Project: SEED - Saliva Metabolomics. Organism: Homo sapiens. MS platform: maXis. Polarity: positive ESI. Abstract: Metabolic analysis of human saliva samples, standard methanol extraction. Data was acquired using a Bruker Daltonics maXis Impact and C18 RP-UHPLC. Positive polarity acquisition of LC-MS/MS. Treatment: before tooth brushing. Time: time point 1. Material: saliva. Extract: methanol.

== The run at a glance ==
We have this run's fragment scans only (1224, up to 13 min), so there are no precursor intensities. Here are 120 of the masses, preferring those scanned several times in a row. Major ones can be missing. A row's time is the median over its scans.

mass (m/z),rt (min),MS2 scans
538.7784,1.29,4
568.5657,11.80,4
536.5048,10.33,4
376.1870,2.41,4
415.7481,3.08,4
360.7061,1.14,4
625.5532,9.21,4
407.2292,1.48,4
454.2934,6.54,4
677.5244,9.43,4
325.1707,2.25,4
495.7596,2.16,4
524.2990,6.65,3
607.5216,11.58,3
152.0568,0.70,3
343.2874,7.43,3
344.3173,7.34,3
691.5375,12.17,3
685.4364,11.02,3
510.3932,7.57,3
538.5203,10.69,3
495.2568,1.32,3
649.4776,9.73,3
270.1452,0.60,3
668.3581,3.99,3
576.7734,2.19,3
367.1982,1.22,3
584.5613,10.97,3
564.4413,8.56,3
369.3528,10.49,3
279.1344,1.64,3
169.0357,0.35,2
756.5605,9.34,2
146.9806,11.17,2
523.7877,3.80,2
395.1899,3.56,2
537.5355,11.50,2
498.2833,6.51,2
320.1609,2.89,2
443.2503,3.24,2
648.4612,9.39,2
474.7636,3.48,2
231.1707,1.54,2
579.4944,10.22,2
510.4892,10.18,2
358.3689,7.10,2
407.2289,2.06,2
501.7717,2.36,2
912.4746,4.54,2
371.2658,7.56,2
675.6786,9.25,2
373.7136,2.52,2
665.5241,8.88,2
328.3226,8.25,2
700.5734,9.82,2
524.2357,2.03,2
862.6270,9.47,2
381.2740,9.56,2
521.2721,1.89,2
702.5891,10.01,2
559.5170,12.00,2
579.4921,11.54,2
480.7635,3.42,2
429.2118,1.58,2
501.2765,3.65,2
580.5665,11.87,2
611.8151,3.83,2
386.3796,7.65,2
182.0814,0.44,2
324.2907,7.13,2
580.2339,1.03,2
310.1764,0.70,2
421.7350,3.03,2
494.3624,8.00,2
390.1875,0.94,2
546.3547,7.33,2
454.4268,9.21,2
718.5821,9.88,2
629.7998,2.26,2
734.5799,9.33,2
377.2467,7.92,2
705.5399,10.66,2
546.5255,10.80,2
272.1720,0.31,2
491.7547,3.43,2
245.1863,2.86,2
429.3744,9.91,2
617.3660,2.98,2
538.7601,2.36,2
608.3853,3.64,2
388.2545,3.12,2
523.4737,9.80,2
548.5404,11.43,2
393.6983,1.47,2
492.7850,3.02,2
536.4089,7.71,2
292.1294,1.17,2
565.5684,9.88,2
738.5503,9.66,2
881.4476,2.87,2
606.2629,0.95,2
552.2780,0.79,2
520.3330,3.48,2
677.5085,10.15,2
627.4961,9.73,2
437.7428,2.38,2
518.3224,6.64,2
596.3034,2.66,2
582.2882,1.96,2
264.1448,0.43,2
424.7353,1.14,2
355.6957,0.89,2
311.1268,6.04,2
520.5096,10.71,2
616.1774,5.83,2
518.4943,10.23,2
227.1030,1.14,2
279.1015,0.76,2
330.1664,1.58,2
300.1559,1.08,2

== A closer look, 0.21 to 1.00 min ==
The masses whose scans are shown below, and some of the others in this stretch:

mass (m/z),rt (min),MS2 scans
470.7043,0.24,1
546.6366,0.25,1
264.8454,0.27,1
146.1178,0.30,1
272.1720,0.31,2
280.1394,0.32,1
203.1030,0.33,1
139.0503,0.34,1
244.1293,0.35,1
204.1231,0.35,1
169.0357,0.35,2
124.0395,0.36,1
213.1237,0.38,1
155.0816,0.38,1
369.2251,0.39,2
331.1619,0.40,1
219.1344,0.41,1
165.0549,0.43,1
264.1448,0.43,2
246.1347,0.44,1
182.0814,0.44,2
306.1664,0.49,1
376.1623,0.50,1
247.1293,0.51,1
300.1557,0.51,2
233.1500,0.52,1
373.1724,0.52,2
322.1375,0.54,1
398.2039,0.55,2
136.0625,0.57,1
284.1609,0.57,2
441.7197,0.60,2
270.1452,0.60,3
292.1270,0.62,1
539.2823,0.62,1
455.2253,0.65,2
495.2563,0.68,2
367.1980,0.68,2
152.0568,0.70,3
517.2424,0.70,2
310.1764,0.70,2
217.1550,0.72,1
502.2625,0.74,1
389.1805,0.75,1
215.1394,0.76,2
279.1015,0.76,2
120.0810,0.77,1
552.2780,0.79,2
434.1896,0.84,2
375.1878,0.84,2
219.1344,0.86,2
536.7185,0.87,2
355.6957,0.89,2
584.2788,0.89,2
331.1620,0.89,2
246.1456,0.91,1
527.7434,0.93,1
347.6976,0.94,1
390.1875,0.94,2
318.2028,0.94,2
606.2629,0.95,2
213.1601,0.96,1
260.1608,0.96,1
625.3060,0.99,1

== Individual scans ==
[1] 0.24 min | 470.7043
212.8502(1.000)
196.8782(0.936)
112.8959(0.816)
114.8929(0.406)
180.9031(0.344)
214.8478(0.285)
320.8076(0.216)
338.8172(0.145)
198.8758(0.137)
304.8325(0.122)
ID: Reads as inorganic or metal-containing ion.

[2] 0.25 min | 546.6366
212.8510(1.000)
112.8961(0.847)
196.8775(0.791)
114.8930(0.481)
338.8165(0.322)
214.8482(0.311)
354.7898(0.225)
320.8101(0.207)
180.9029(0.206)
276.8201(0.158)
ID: Reads as inorganic or metal-containing ion.

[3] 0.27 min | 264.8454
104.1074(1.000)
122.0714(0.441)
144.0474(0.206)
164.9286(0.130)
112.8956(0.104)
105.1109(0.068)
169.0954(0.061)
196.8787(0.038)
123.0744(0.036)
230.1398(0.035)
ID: Reads as inorganic or metal-containing ion. This scan alone may not settle the call.

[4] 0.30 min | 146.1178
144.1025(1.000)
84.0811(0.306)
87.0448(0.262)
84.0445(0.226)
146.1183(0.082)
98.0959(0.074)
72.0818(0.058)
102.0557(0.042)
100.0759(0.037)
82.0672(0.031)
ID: The ion is C7H16NO2+.

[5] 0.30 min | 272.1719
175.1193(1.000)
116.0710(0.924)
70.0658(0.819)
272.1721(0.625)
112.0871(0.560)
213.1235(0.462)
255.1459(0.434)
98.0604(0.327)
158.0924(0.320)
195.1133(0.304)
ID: Likely formula C11H21N5O3 ([M+H]+, ion C11H22N5O3+). Likely class: Carboxylic acids and derivatives.
Assigned peaks:
  70.0658 C4H8N+
  98.0604 C5H8NO+
  112.0871 C5H10N3+
  116.0710 C5H10NO2+
  158.0924 C6H12N3O2+
  175.1193 C6H15N4O2+ loss of C5H7NO
  195.1133 C10H15N2O2+ loss of CH7N3O
  213.1235 C10H17N2O3+ loss of CH5N3
  255.1459 C11H19N4O3+ loss of NH3
  272.1721 precursor
Structure candidates for C11H21N5O3 [M+H]+, most likely first:
  NC(N)=NCCCC(N)C(=O)N1CCCC1C(=O)O 21%
  Prolylarginine, N=C(N)NCCCC(NC(=O)C1CCCN1)C(=O)O 6%
  something else 73%

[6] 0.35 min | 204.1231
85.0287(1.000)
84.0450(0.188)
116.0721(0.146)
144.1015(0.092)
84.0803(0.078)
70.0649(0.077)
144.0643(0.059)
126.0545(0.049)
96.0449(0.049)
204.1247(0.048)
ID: The ion is C9H18NO4+.
Assigned peaks:
  70.0649 C4H8N+
  84.0450 C4H6NO+
  84.0803 C5H10N+
  85.0287 C4H5O2+
  96.0449 C5H6NO+
  126.0545 C6H8NO2+
  144.1015 C7H14NO2+ loss of C2H4O2
  204.1247 precursor

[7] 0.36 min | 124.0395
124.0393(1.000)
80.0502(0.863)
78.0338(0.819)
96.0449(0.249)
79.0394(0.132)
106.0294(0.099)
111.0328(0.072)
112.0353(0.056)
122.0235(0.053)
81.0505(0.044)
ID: Neutral formula C6H5NO2 ([M+H]+); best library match nicotinic acid, SMILES O=C(O)c1cccnc1. Belongs to Pyridines and derivatives.
Assigned peaks:
  78.0338 C5H4N+ loss of CH2O2
  80.0502 C5H6N+ loss of CO2
  96.0449 C5H6NO+ loss of CO
  106.0294 C6H4NO+ loss of H2O
  124.0393 precursor

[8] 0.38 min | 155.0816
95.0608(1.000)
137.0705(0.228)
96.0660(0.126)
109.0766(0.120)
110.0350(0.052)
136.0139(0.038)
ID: The ion is C7H11N2O2+. May be an in-source fragment.
Assigned peaks:
  95.0608 C5H7N2+ loss of C2H4O2
  109.0766 C6H9N2+ loss of CH2O2
  137.0705 C7H9N2O+ loss of H2O

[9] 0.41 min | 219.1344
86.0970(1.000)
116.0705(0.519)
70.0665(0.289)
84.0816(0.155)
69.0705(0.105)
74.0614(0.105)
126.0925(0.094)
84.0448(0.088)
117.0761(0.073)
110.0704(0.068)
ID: Likely formula C9H18N2O4 ([M+H]+, ion C9H19N2O4+). Likely class: Carboxylic acids and derivatives.
Assigned peaks:
  69.0705 C5H9+
  84.0448 C4H6NO+
  84.0816 C5H10N+
  86.0970 C5H12N+
  116.0705 C5H10NO2+
  126.0925 C7H12NO+ loss of C2H7NO3

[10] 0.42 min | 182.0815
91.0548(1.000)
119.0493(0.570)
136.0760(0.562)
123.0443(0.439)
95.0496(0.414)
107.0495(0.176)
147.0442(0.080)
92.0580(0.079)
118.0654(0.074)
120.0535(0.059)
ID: [M+H]+ of Tyrosine (C9H11NO3); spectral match. NC(Cc1ccc(O)cc1)C(=O)O. (Organic acids and derivatives > Carboxylic acids and derivatives).
Assigned peaks:
  91.0548 C7H7+ benzyl/tropylium
  95.0496 C6H7O+ (piece *c1ccc(O)cc1)
  107.0495 C7H7O+ hydroxybenzyl
  118.0654 C8H8N+ loss of CH2O2 + H2O
  119.0493 C8H7O+ loss of CH5NO2
  123.0443 C7H7O2+ loss of C2H5NO
  136.0760 C8H10NO+ tyrosine immonium
  147.0442 C9H7O2+ loss of H2O + NH3

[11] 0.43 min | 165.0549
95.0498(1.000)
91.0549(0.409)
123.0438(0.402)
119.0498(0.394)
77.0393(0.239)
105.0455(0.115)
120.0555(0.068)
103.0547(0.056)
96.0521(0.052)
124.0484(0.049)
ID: Comes out with scan 10, and together they fit one molecule, C9H11NO3, as [M+H]+ there and [M+H-NH3]+ here. That would make the ion C9H9O3+.
Assigned peaks:
  77.0393 C6H5+ loss of C3H4O3
  91.0549 C7H7+ loss of C2H2O3
  95.0498 C6H7O+ loss of C3H2O2
  103.0547 C8H7+ loss of CH2O3
  119.0498 C8H7O+ loss of CH2O2
  123.0438 C7H7O2+ loss of C2H2O

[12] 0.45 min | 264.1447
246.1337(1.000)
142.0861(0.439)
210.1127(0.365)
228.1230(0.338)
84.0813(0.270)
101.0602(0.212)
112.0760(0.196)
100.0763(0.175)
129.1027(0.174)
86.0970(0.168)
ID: Best ion formula, uncertain: C11H22NO6+.
Assigned peaks:
  84.0813 C5H10N+
  86.0970 C5H12N+
  100.0763 C5H10NO+
  101.0602 C5H9O2+
  112.0760 C6H10NO+
  142.0861 C7H12NO2+
  210.1127 C11H16NO3+ loss of 3 H2O
  228.1230 C11H18NO4+ loss of 2 H2O
  246.1337 C11H20NO5+ loss of H2O

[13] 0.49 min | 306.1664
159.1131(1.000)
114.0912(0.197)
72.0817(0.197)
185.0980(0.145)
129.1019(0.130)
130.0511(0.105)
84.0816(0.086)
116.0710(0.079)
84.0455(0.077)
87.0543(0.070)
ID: Fragments with one fitting formula: 116.0710 C5H10NO2+, 84.0816 C5H10N+, 72.0817 C4H10N+. Ranked ion formulas (unconfirmed): C12H24N3O6+ 0.14. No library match.

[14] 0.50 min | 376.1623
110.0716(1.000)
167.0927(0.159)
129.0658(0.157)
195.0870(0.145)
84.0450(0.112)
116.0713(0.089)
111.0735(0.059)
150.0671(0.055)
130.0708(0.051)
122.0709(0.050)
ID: [M+H]+ of C17H21N5O5; probably NC(Cc1cnc[nH]1)C(=O)NCC(=O)NC(Cc1ccc(O)cc1)C(=O)O or a near isomer. Likely class: Polypeptides.
Assigned peaks:
  84.0450 C4H6NO+
  110.0716 C5H8N3+
  116.0713 C5H10NO2+
  122.0709 C6H8N3+
  129.0658 C5H9N2O2+
  150.0671 C7H8N3O+

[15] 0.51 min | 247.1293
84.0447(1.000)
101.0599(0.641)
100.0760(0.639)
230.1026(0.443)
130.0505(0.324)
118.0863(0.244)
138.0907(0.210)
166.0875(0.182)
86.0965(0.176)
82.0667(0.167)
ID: Likely formula C10H18N2O5 ([M+H]+, ion C10H19N2O5+). Likely class: Carboxylic acids and derivatives.
Assigned peaks:
  84.0447 C4H6NO+
  86.0965 C5H12N+
  100.0760 C5H10NO+
  101.0599 C5H9O2+
  118.0863 C5H12NO2+
  130.0505 C5H8NO3+
  166.0875 C9H12NO2+
  230.1026 C10H16NO5+ loss of NH3
Structure candidates for C10H18N2O5 [M+H]+, most likely first:
  2-(5-aminopentanoylamino)pentanedioic acid, NCCCCC(=O)NC(CCC(=O)O)C(=O)O 23%
  gamma-glutamylvaline, CC(C)C(NC(=O)CCC(N)C(=O)O)C(=O)O 7%
  something else 70%

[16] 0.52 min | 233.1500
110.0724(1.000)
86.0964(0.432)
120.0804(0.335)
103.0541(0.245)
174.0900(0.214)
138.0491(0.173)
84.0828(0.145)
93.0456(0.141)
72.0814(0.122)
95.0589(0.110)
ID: Best ion formula, uncertain: C10H21N2O4+. Likely class: Carboxylic acids and derivatives.
Assigned peaks:
  72.0814 C4H10N+
  86.0964 C5H12N+
  93.0456 C5H5N2+
  103.0541 C8H7+
  120.0804 C8H10N+

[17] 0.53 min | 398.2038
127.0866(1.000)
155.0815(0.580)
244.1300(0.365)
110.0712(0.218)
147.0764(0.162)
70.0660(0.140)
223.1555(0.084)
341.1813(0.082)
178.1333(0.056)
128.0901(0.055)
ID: Likely formula C17H27N5O6 ([M+H]+, ion C17H28N5O6+). Likely class: Polypeptides.
Assigned peaks:
  70.0660 C4H8N+
  110.0712 C5H8N3+
  127.0866 C6H11N2O+
  147.0764 C5H11N2O3+
  155.0815 C7H11N2O2+
  244.1300 C10H18N3O4+
Structure candidates for C17H27N5O6 [M+H]+, most likely first:
  NCC(=O)N1CCCC1C(=O)N1CCCC1C(=O)NC(CCC(N)=O)C(=O)O (in silico) 22%
  something else 78%

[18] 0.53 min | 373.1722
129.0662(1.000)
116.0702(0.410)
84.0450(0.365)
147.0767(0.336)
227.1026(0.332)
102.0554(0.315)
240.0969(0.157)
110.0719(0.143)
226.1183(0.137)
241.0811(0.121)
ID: Likely formula C15H24N4O7 ([M+H]+, ion C15H25N4O7+). Likely class: Carboxylic acids and derivatives.
Assigned peaks:
  84.0450 C4H6NO+
  102.0554 C4H8NO2+
  110.0719 C5H8N3+
  116.0702 C5H10NO2+
  129.0662 C5H9N2O2+
  147.0767 C5H11N2O3+
  227.1026 C10H15N2O4+
Structure candidates for C15H24N4O7 [M+H]+, most likely first:
  Glu-Gln-Pro, NC(=O)CCC(NC(=O)C(N)CCC(=O)O)C(=O)N1CCCC1C(=O)O 36%
  Gln-Glu-Pro, NC(=O)CCC(N)C(=O)NC(CCC(=O)O)C(=O)N1CCCC1C(=O)O 6%
  something else 58%

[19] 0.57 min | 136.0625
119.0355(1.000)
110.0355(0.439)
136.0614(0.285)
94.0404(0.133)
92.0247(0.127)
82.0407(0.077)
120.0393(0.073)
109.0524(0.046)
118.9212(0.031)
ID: Precursor loses NH3 to 119.0355. Fragments with one fitting formula: 119.0355 C5H3N4+, 94.0404 C4H4N3+, 92.0247 C4H2N3+. No confident formula. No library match.

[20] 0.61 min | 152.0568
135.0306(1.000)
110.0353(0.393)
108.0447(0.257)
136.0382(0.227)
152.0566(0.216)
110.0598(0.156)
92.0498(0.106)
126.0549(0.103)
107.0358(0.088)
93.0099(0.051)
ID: The ion is C5H6N5O+.
Assigned peaks:
  107.0358 C4H3N4+ loss of CH3NO
  110.0353 C4H4N3O+ loss of CH2N2
  110.0598 C4H6N4+•
  126.0549 C4H6N4O+•
  135.0306 C5H3N4O+ loss of NH3
  136.0382 C5H4N4O+•
  152.0566 precursor

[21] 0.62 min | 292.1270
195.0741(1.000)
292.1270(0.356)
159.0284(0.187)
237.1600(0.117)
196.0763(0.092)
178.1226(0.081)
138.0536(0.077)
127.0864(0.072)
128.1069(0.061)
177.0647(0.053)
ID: [M+Na]+ of C12H19N3O4; a weak lead is Gly-Pro-Pro, NCC(=O)N1CCCC1C(=O)N1CCCC1C(=O)O or something close to it.
Assigned peaks:
  127.0864 C6H11N2O+
  128.1069 C7H14NO+
  138.0536 C5H9NNaO2+
  159.0284 C4H5N3O4+•
  177.0647 C7H10N2NaO2+
  178.1226 C11H16NO+
  195.0741 C7H12N2NaO3+ loss of C5H7NO
  292.1270 precursor

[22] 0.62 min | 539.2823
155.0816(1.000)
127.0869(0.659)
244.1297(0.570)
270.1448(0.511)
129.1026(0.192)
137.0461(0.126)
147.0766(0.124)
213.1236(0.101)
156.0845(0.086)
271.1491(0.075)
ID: Appears at about the same time as scan 21, and the two masses fit one molecule, C12H19N3O4, as [M+Na]+ there and [2M+H]+ here. That would make the ion C24H39N6O8+.
Assigned peaks:
  127.0869 C6H11N2O+
  129.1026 C6H13N2O+
  137.0461 C5H5N4O+
  147.0766 C5H11N2O3+
  155.0816 C7H11N2O2+
  213.1236 C10H17N2O3+
  244.1297 C10H18N3O4+
  270.1448 C12H20N3O4+

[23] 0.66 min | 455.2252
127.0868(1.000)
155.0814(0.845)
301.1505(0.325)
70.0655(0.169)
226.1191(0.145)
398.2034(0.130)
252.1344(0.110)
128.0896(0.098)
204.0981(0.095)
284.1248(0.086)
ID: Likely formula C19H30N6O7 ([M+H]+, ion C19H31N6O7+). Likely class: Polypeptides.
Assigned peaks:
  70.0655 C4H8N+
  127.0868 C6H11N2O+
  155.0814 C7H11N2O2+
  204.0981 C7H14N3O4+
  226.1191 C10H16N3O3+
  252.1344 C12H18N3O3+
  284.1248 C12H18N3O5+
  301.1505 C12H21N4O5+
  398.2034 C17H28N5O6+ loss of C2H3NO
Structure candidates for C19H30N6O7 [M+H]+, most likely first:
  NCC(=O)N1CCCC1C(=O)N1CCCC1C(=O)NC(CCC(N)=O)C(=O)NCC(=O)O (in silico) 21%
  something else 79%

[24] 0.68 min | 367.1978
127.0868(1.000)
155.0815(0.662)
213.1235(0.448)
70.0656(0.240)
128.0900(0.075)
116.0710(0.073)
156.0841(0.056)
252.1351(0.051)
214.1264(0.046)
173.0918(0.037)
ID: [M+H]+ of C17H26N4O5; a weak lead is NCC(=O)N1CCCC1C(=O)N1CCCC1C(=O)N1CCCC1C(=O)O or something close to it. Likely class: Polypeptides.
Assigned peaks:
  70.0656 C4H8N+
  116.0710 C5H10NO2+
  127.0868 C6H11N2O+
  155.0815 C7H11N2O2+
  213.1235 C10H17N2O3+
  252.1351 C12H18N3O3+

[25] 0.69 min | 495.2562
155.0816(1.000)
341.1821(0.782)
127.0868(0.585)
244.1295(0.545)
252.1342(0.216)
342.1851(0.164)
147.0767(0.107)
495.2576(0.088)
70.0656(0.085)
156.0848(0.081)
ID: Likely formula C22H34N6O7 ([M+H]+, ion C22H35N6O7+). Likely class: Polypeptides.
Assigned peaks:
  70.0656 C4H8N+
  127.0868 C6H11N2O+
  147.0767 C5H11N2O3+
  155.0816 C7H11N2O2+
  244.1295 C10H18N3O4+
  341.1821 C15H25N4O5+
  495.2576 precursor
Structure candidates for C22H34N6O7 [M+H]+, most likely first:
  NCC(=O)N1CCCC1C(=O)N1CCCC1C(=O)N1CCCC1C(=O)NC(CCC(N)=O)C(=O)O (in silico) 23%
  something else 77%

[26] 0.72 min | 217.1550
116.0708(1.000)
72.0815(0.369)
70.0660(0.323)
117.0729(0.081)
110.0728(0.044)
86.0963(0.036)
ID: Likely formula C10H20N2O3 ([M+H]+, ion C10H21N2O3+). Likely class: Carboxylic acids and derivatives.
Assigned peaks:
  70.0660 C4H8N+
  72.0815 C4H10N+
  116.0708 C5H10NO2+
Structure candidates for C10H20N2O3 [M+H]+, most likely first:
  Valylvaline, CC(C)C(N)C(=O)NC(C(=O)O)C(C)C 16%
  something else 84%

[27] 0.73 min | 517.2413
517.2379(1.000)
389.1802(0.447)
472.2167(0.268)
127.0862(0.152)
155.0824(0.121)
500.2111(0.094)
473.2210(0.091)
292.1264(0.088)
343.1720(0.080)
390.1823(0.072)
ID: Fragments with one fitting formula: 155.0824 C7H11N2O2+. No confident formula. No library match.

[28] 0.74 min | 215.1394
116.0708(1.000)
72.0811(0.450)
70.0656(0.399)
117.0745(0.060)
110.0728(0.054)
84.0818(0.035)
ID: Putatively Valylproline (C10H18N2O3, [M+H]+): CC(C)C(N)C(=O)N1CCCC1C(=O)O. Class: Organic acids and derivatives / Carboxylic acids and derivatives.
Assigned peaks:
  70.0656 C4H8N+ pyrrolinium (proline/pyrrolidine immonium)
  72.0811 C4H10N+ valine immonium
  84.0818 C5H10N+
  116.0708 C5H10NO2+ (piece *N1CCCC1C(=O)O)

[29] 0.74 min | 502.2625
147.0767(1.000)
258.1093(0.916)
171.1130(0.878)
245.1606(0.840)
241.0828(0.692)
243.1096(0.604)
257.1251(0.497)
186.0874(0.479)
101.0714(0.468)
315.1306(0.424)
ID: Likely formula C20H35N7O8 ([M+H]+, ion C20H36N7O8+). Likely class: Polypeptides.
Assigned peaks:
  101.0714 C4H9N2O+
  147.0767 C5H11N2O3+
  171.1130 C8H15N2O2+
  186.0874 C7H12N3O3+
  241.0828 C10H13N2O5+
  243.1096 C9H15N4O4+
  258.1093 C10H16N3O5+
  315.1306 C12H19N4O6+
Structure candidates for C20H35N7O8 [M+H]+, most likely first:
  CC(C)CC(N)C(=O)NCC(=O)NCC(=O)NC(CCC(N)=O)C(=O)NC(CCC(N)=O)C(=O)O (in silico) 7%
  CCC(C)C(N)C(=O)NCC(=O)NCC(=O)NC(CCC(N)=O)C(=O)NC(CCC(N)=O)C(=O)O (in silico) 4%
  something else 89%

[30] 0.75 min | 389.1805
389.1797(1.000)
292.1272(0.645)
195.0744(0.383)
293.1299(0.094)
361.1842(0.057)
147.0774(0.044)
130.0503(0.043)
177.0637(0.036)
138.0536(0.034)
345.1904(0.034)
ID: Comes out with scan 24, and together they fit one molecule, C17H26N4O5, as [M+H]+ there and [M+Na]+ here. The ion is then C17H26N4NaO5+.
Assigned peaks:
  130.0503 C5H8NO3+
  138.0536 C5H9NNaO2+
  147.0774 C5H11N2O3+
  177.0637 C7H10N2NaO2+
  195.0744 C7H12N2NaO3+
  292.1272 C12H19N3NaO4+ loss of C5H7NO
  345.1904 C16H26N4NaO3+ loss of CO2
  361.1842 C16H26N4NaO4+ loss of CO
  389.1797 precursor
Structure candidates for C17H26N4O5 [M+Na]+, most likely first:
  NCC(=O)N1CCCC1C(=O)N1CCCC1C(=O)N1CCCC1C(=O)O 53%
  something else 47%

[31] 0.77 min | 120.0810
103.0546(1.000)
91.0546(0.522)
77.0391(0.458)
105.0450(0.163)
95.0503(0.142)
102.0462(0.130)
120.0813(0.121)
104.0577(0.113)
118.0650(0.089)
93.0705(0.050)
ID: The ion is C8H10N+. May be an in-source fragment.
Assigned peaks:
  77.0391 C6H5+ loss of C2H5N
  91.0546 C7H7+ loss of CH3N
  93.0705 C7H9+ loss of HCN
  102.0462 C8H6+•
  103.0546 C8H7+ loss of NH3
  120.0813 precursor

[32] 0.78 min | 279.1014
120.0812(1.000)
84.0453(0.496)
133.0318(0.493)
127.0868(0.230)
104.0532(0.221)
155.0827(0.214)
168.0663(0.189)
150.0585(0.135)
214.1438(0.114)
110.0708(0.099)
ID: Tentatively gamma-Glutamylmethionine, CSCCC(NC(=O)CCC(N)C(=O)O)C(=O)O (C10H18N2O5S, [M+H]+). Likely class: Carboxylic acids and derivatives.
Assigned peaks:
  84.0453 C4H6NO+
  104.0532 C4H10NS+
  120.0812 C8H10N+
  127.0868 C6H11N2O+
  133.0318 C5H9O2S+
  150.0585 C5H12NO2S+
  155.0827 C7H11N2O2+
  168.0663 C8H10NO3+
Structure candidates for C10H18N2O5S [M+H]+, most likely first:
  gamma-Glutamylmethionine, CSCCC(NC(=O)CCC(N)C(=O)O)C(=O)O 51%
  something else 49%

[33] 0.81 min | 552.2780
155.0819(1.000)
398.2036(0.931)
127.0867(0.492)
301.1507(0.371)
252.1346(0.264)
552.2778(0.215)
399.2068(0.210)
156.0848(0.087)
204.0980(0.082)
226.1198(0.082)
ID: Likely formula C24H37N7O8 ([M+H]+, ion C24H38N7O8+). Likely class: Polypeptides.
Assigned peaks:
  127.0867 C6H11N2O+
  155.0819 C7H11N2O2+
  204.0980 C7H14N3O4+
  226.1198 C10H16N3O3+
  252.1346 C12H18N3O3+
  301.1507 C12H21N4O5+
  398.2036 C17H28N5O6+
  552.2778 precursor
Structure candidates for C24H37N7O8 [M+H]+, most likely first:
  NCC(=O)N1CCCC1C(=O)N1CCCC1C(=O)N1CCCC1C(=O)NC(CCC(N)=O)C(=O)NCC(=O)O (in silico) 22%
  something else 78%

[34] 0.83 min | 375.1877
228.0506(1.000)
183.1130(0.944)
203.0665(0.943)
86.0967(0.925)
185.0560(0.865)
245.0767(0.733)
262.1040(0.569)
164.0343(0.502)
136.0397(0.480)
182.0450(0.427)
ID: Likely formula C15H26N4O7 ([M+H]+, ion C15H27N4O7+).
Assigned peaks:
  86.0967 C5H12N+
  136.0397 C7H6NO2+
  164.0343 C8H6NO3+
  182.0450 C8H8NO4+
  183.1130 C9H15N2O2+
  185.0560 C7H9N2O4+
  203.0665 C7H11N2O5+
  228.0506 C9H10NO6+
  245.0767 C9H13N2O6+
  262.1040 C9H16N3O6+
Structure candidates for C15H26N4O7 [M+H]+, most likely first:
  Leu-Asn-Glu, CC(C)CC(N)C(=O)NC(CC(N)=O)C(=O)NC(CCC(=O)O)C(=O)O 7%
  Ile-Asn-Glu, CCC(C)C(N)C(=O)NC(CC(N)=O)C(=O)NC(CCC(=O)O)C(=O)O 6%
  something else 87%

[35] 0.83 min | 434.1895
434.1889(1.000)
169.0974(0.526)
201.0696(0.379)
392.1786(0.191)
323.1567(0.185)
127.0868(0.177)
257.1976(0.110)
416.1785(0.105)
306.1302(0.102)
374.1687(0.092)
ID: Likely formula C17H31N5O4S2 ([M+H]+, ion C17H32N5O4S2+). Likely class: Carboxylic acids and derivatives.
Assigned peaks:
  127.0868 C6H11N2O+
  169.0974 C8H13N2O2+
  257.1976 C12H25N4O2+
  306.1302 C12H24N3O2S2+
  323.1567 C12H27N4O2S2+
  374.1687 C15H28N5O2S2+ loss of C2H4O2
  392.1786 C15H30N5O3S2+ loss of C2H2O
  416.1785 C17H30N5O3S2+ loss of H2O
  434.1889 precursor

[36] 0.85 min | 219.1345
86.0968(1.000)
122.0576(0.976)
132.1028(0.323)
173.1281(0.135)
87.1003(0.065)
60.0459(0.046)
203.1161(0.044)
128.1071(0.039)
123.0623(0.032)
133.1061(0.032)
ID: Likely formula C9H18N2O4 ([M+H]+, ion C9H19N2O4+). Likely class: Carboxylic acids and derivatives.
Assigned peaks:
  86.0968 C5H12N+
  132.1028 C6H14NO2+ loss of C3H5NO2
Structure candidates for C9H18N2O4 [M+H]+, most likely first:
  Serylleucine, CC(C)CC(NC(=O)C(N)CO)C(=O)O 18%
  something else 82%

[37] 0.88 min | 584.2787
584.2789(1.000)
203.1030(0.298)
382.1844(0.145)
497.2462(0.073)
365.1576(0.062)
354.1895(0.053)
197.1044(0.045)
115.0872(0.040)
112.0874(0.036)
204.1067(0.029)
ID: Best ion formula, uncertain: C23H38N9O9+.
Assigned peaks:
  112.0874 C5H10N3+
  115.0872 C5H11N2O+
  197.1044 C8H13N4O2+
  203.1030 C8H15N2O4+
  497.2462 C20H33N8O7+ loss of C3H5NO2
  584.2789 precursor
Structure candidates for C23H37N9O9 [M+H]+, most likely first:
  N=C(N)NCCCC(NC(=O)CNC(=O)CNC(=O)C1CCC(=O)N1)C(=O)N1CCCC1C(=O)NC(CO)C(=O)O (in silico) 12%
  something else 88%

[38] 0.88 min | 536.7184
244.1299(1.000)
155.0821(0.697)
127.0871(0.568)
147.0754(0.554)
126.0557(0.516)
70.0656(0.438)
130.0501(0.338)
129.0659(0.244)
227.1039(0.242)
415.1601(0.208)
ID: Fragments with one fitting formula: 155.0821 C7H11N2O2+, 130.0501 C5H8NO3+, 129.0659 C5H9N2O2+, 127.0871 C6H11N2O+, 126.0557 C6H8NO2+, 70.0656 C4H8N+. No confident formula. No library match.

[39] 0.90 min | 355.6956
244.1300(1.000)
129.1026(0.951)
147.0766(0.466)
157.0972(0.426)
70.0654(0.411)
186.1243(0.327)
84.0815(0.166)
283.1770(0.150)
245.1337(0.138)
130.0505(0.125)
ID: Fragments with one fitting formula: 147.0766 C5H11N2O3+, 130.0505 C5H8NO3+, 129.1026 C6H13N2O+, 84.0815 C5H10N+, 70.0654 C4H8N+. No confident formula. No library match.

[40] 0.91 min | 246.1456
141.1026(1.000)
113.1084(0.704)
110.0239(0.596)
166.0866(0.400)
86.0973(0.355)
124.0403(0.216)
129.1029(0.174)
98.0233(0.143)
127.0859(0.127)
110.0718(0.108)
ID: [M+H]+ of C10H19N3O4; a weak lead is Asn-Leu, CC(C)CC(NC(=O)C(N)CC(N)=O)C(=O)O or something close to it. Likely class: Carboxylic acids and derivatives.
Assigned peaks:
  86.0973 C5H12N+
  98.0233 C4H4NO2+
  110.0239 C5H4NO2+
  110.0718 C5H8N3+
  113.1084 C6H13N2+
  124.0403 C6H6NO2+
  129.1029 C6H13N2O+
  141.1026 C7H13N2O+
  166.0866 C9H12NO2+

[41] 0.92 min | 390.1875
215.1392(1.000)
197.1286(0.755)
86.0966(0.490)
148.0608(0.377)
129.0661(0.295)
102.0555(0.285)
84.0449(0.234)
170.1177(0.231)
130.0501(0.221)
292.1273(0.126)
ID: [M+H]+ of C16H27N3O8; a weak lead is Glu-Leu-Glu, CC(C)CC(NC(=O)C(N)CCC(=O)O)C(=O)NC(CCC(=O)O)C(=O)O or something close to it. Likely class: Polypeptides.
Assigned peaks:
  84.0449 C4H6NO+
  86.0966 C5H12N+
  102.0555 C4H8NO2+
  129.0661 C5H9N2O2+
  130.0501 C5H8NO3+
  148.0608 C5H10NO4+
  170.1177 C9H16NO2+
  197.1286 C10H17N2O2+
  215.1392 C10H19N2O3+

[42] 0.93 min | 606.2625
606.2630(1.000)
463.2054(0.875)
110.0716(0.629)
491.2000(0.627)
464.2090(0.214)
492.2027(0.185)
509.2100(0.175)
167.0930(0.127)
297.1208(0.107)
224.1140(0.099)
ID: Likely formula C25H35N9O9 ([M+H]+, ion C25H36N9O9+). Likely class: Polypeptides.
Assigned peaks:
  110.0716 C5H8N3+
  167.0930 C7H11N4O+
  463.2054 C19H27N8O6+
  491.2000 C20H27N8O7+
  509.2100 C20H29N8O8+ loss of C5H7NO
  606.2630 precursor
Structure candidates for C25H35N9O9 [M+H]+, most likely first:
  NC(=O)CCC(NC(=O)C1CCC(=O)N1)C(=O)NCC(=O)NCC(=O)NC(Cc1cnc[nH]1)C(=O)N1CCCC1C(=O)O (in silico) 17%
  something else 83%

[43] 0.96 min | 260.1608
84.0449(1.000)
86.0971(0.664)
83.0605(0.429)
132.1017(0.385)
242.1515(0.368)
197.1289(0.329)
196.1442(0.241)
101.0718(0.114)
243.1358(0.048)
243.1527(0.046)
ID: [M+H]+ of C11H21N3O4; a weak lead is Gln-Leu, CC(C)CC(NC(=O)C(N)CCC(N)=O)C(=O)O or something close to it. Likely class: Carboxylic acids and derivatives.
Assigned peaks:
  83.0605 C4H7N2+
  84.0449 C4H6NO+
  86.0971 C5H12N+
  101.0718 C4H9N2O+
  132.1017 C6H14NO2+
  196.1442 C10H18N3O+ loss of CH2O2 + H2O
  197.1289 C10H17N2O2+ loss of CH5NO2
  242.1515 C11H20N3O3+ loss of H2O
  243.1358 C11H19N2O4+ loss of NH3

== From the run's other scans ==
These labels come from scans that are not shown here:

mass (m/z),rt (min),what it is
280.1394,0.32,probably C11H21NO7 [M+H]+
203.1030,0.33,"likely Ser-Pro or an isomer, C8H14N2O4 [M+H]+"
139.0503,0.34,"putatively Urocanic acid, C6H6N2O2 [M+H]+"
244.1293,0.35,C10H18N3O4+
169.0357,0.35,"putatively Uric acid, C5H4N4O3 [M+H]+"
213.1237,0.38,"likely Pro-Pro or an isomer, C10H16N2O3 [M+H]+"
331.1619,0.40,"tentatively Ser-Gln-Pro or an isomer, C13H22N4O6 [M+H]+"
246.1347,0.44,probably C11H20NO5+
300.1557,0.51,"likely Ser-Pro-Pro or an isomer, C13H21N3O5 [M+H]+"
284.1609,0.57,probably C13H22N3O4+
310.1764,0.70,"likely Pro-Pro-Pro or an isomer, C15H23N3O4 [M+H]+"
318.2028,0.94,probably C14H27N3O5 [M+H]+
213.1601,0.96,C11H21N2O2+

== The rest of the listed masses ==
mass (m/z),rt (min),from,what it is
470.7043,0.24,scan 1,probably an inorganic or metal-containing ion
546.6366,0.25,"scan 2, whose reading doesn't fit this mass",not assigned
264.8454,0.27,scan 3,probably an inorganic or metal-containing ion
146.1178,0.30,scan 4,probably C7H16NO2+
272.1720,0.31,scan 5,probably C11H21N5O3 [M+H]+
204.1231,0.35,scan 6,C9H18NO4+
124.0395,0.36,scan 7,"putatively nicotinic acid, C6H5NO2 [M+H]+"
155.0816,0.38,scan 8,C7H11N2O2+
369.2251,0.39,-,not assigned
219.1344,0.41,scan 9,probably C9H18N2O4 [M+H]+
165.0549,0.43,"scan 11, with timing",probably [M+H-NH3]+ of the molecule that gives 182.0814 (putatively Tyrosine)
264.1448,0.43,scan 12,tentatively C11H22NO6+
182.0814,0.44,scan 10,"putatively Tyrosine, C9H11NO3 [M+H]+"
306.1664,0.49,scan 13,not assigned
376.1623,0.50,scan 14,"likely NC(Cc1cnc[nH]1)C(=O)NCC(=O)NC(Cc1ccc(O)cc1)C(=O)O or an isomer, C17H21N5O5 [M+H]+"
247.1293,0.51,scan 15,probably C10H18N2O5 [M+H]+
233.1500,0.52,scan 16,tentatively C10H21N2O4+
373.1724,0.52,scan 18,probably C15H24N4O7 [M+H]+
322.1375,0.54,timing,probably [M+Na]+ of the molecule that gives 300.1557 (likely Ser-Pro-Pro or an isomer)
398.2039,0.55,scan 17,probably C17H27N5O6 [M+H]+
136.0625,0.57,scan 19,not assigned
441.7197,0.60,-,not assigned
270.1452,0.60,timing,probably [M+H]+ of the molecule that gives 292.1270 (tentatively Gly-Pro-Pro or an isomer)
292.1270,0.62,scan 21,"tentatively Gly-Pro-Pro or an isomer, C12H19N3O4 [M+Na]+"
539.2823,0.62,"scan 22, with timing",probably [2M+H]+ of the molecule that gives 292.1270 (tentatively Gly-Pro-Pro or an isomer)
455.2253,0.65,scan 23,probably C19H30N6O7 [M+H]+
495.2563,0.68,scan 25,probably C22H34N6O7 [M+H]+
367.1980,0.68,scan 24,"tentatively NCC(=O)N1CCCC1C(=O)N1CCCC1C(=O)N1CCCC1C(=O)O or an isomer, C17H26N4O5 [M+H]+"
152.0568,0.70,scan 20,C5H6N5O+
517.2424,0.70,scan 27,not assigned
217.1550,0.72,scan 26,probably C10H20N2O3 [M+H]+
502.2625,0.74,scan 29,probably C20H35N7O8 [M+H]+
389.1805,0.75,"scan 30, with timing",probably [M+Na]+ of the molecule that gives 367.1980 (tentatively NCC(=O)N1CCCC1C(=O)N1CCCC1C(=O)N1CCCC1C(=O)O or an isomer)
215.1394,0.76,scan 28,"putatively Valylproline, C10H18N2O3 [M+H]+"
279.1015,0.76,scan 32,"tentatively gamma-Glutamylmethionine, C10H18N2O5S [M+H]+"
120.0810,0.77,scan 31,C8H10N+
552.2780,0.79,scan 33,probably C24H37N7O8 [M+H]+
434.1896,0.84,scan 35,probably C17H31N5O4S2 [M+H]+
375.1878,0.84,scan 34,probably C15H26N4O7 [M+H]+
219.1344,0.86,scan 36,probably C9H18N2O4 [M+H]+
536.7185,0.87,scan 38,not assigned
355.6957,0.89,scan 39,not assigned
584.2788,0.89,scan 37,tentatively C23H38N9O9+
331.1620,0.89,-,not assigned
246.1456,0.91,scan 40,"tentatively Asn-Leu or an isomer, C10H19N3O4 [M+H]+"
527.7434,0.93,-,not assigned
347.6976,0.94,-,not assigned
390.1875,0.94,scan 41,"tentatively Glu-Leu-Glu or an isomer, C16H27N3O8 [M+H]+"
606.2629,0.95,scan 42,probably C25H35N9O9 [M+H]+
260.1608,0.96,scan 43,"tentatively Gln-Leu or an isomer, C11H21N3O4 [M+H]+"
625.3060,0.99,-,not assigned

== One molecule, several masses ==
- At 0.44 min, 2 masses probably come from one molecule, putatively Tyrosine (C9H11NO3): 182.0814 [M+H]+ and 165.0549 [M+H-NH3]+.
- At 0.51 min, 2 masses probably come from one molecule, likely Ser-Pro-Pro or an isomer (C13H21N3O5): 300.1557 [M+H]+ and 322.1375 [M+Na]+.
- At 0.62 min, 3 masses probably come from one molecule, tentatively Gly-Pro-Pro or an isomer (C12H19N3O4): 292.1270 [M+Na]+, 270.1452 [M+H]+ and 539.2823 [2M+H]+.
- At 0.68 min, 2 masses probably come from one molecule, tentatively NCC(=O)N1CCCC1C(=O)N1CCCC1C(=O)N1CCCC1C(=O)O or an isomer (C17H26N4O5): 367.1980 [M+H]+ and 389.1805 [M+Na]+.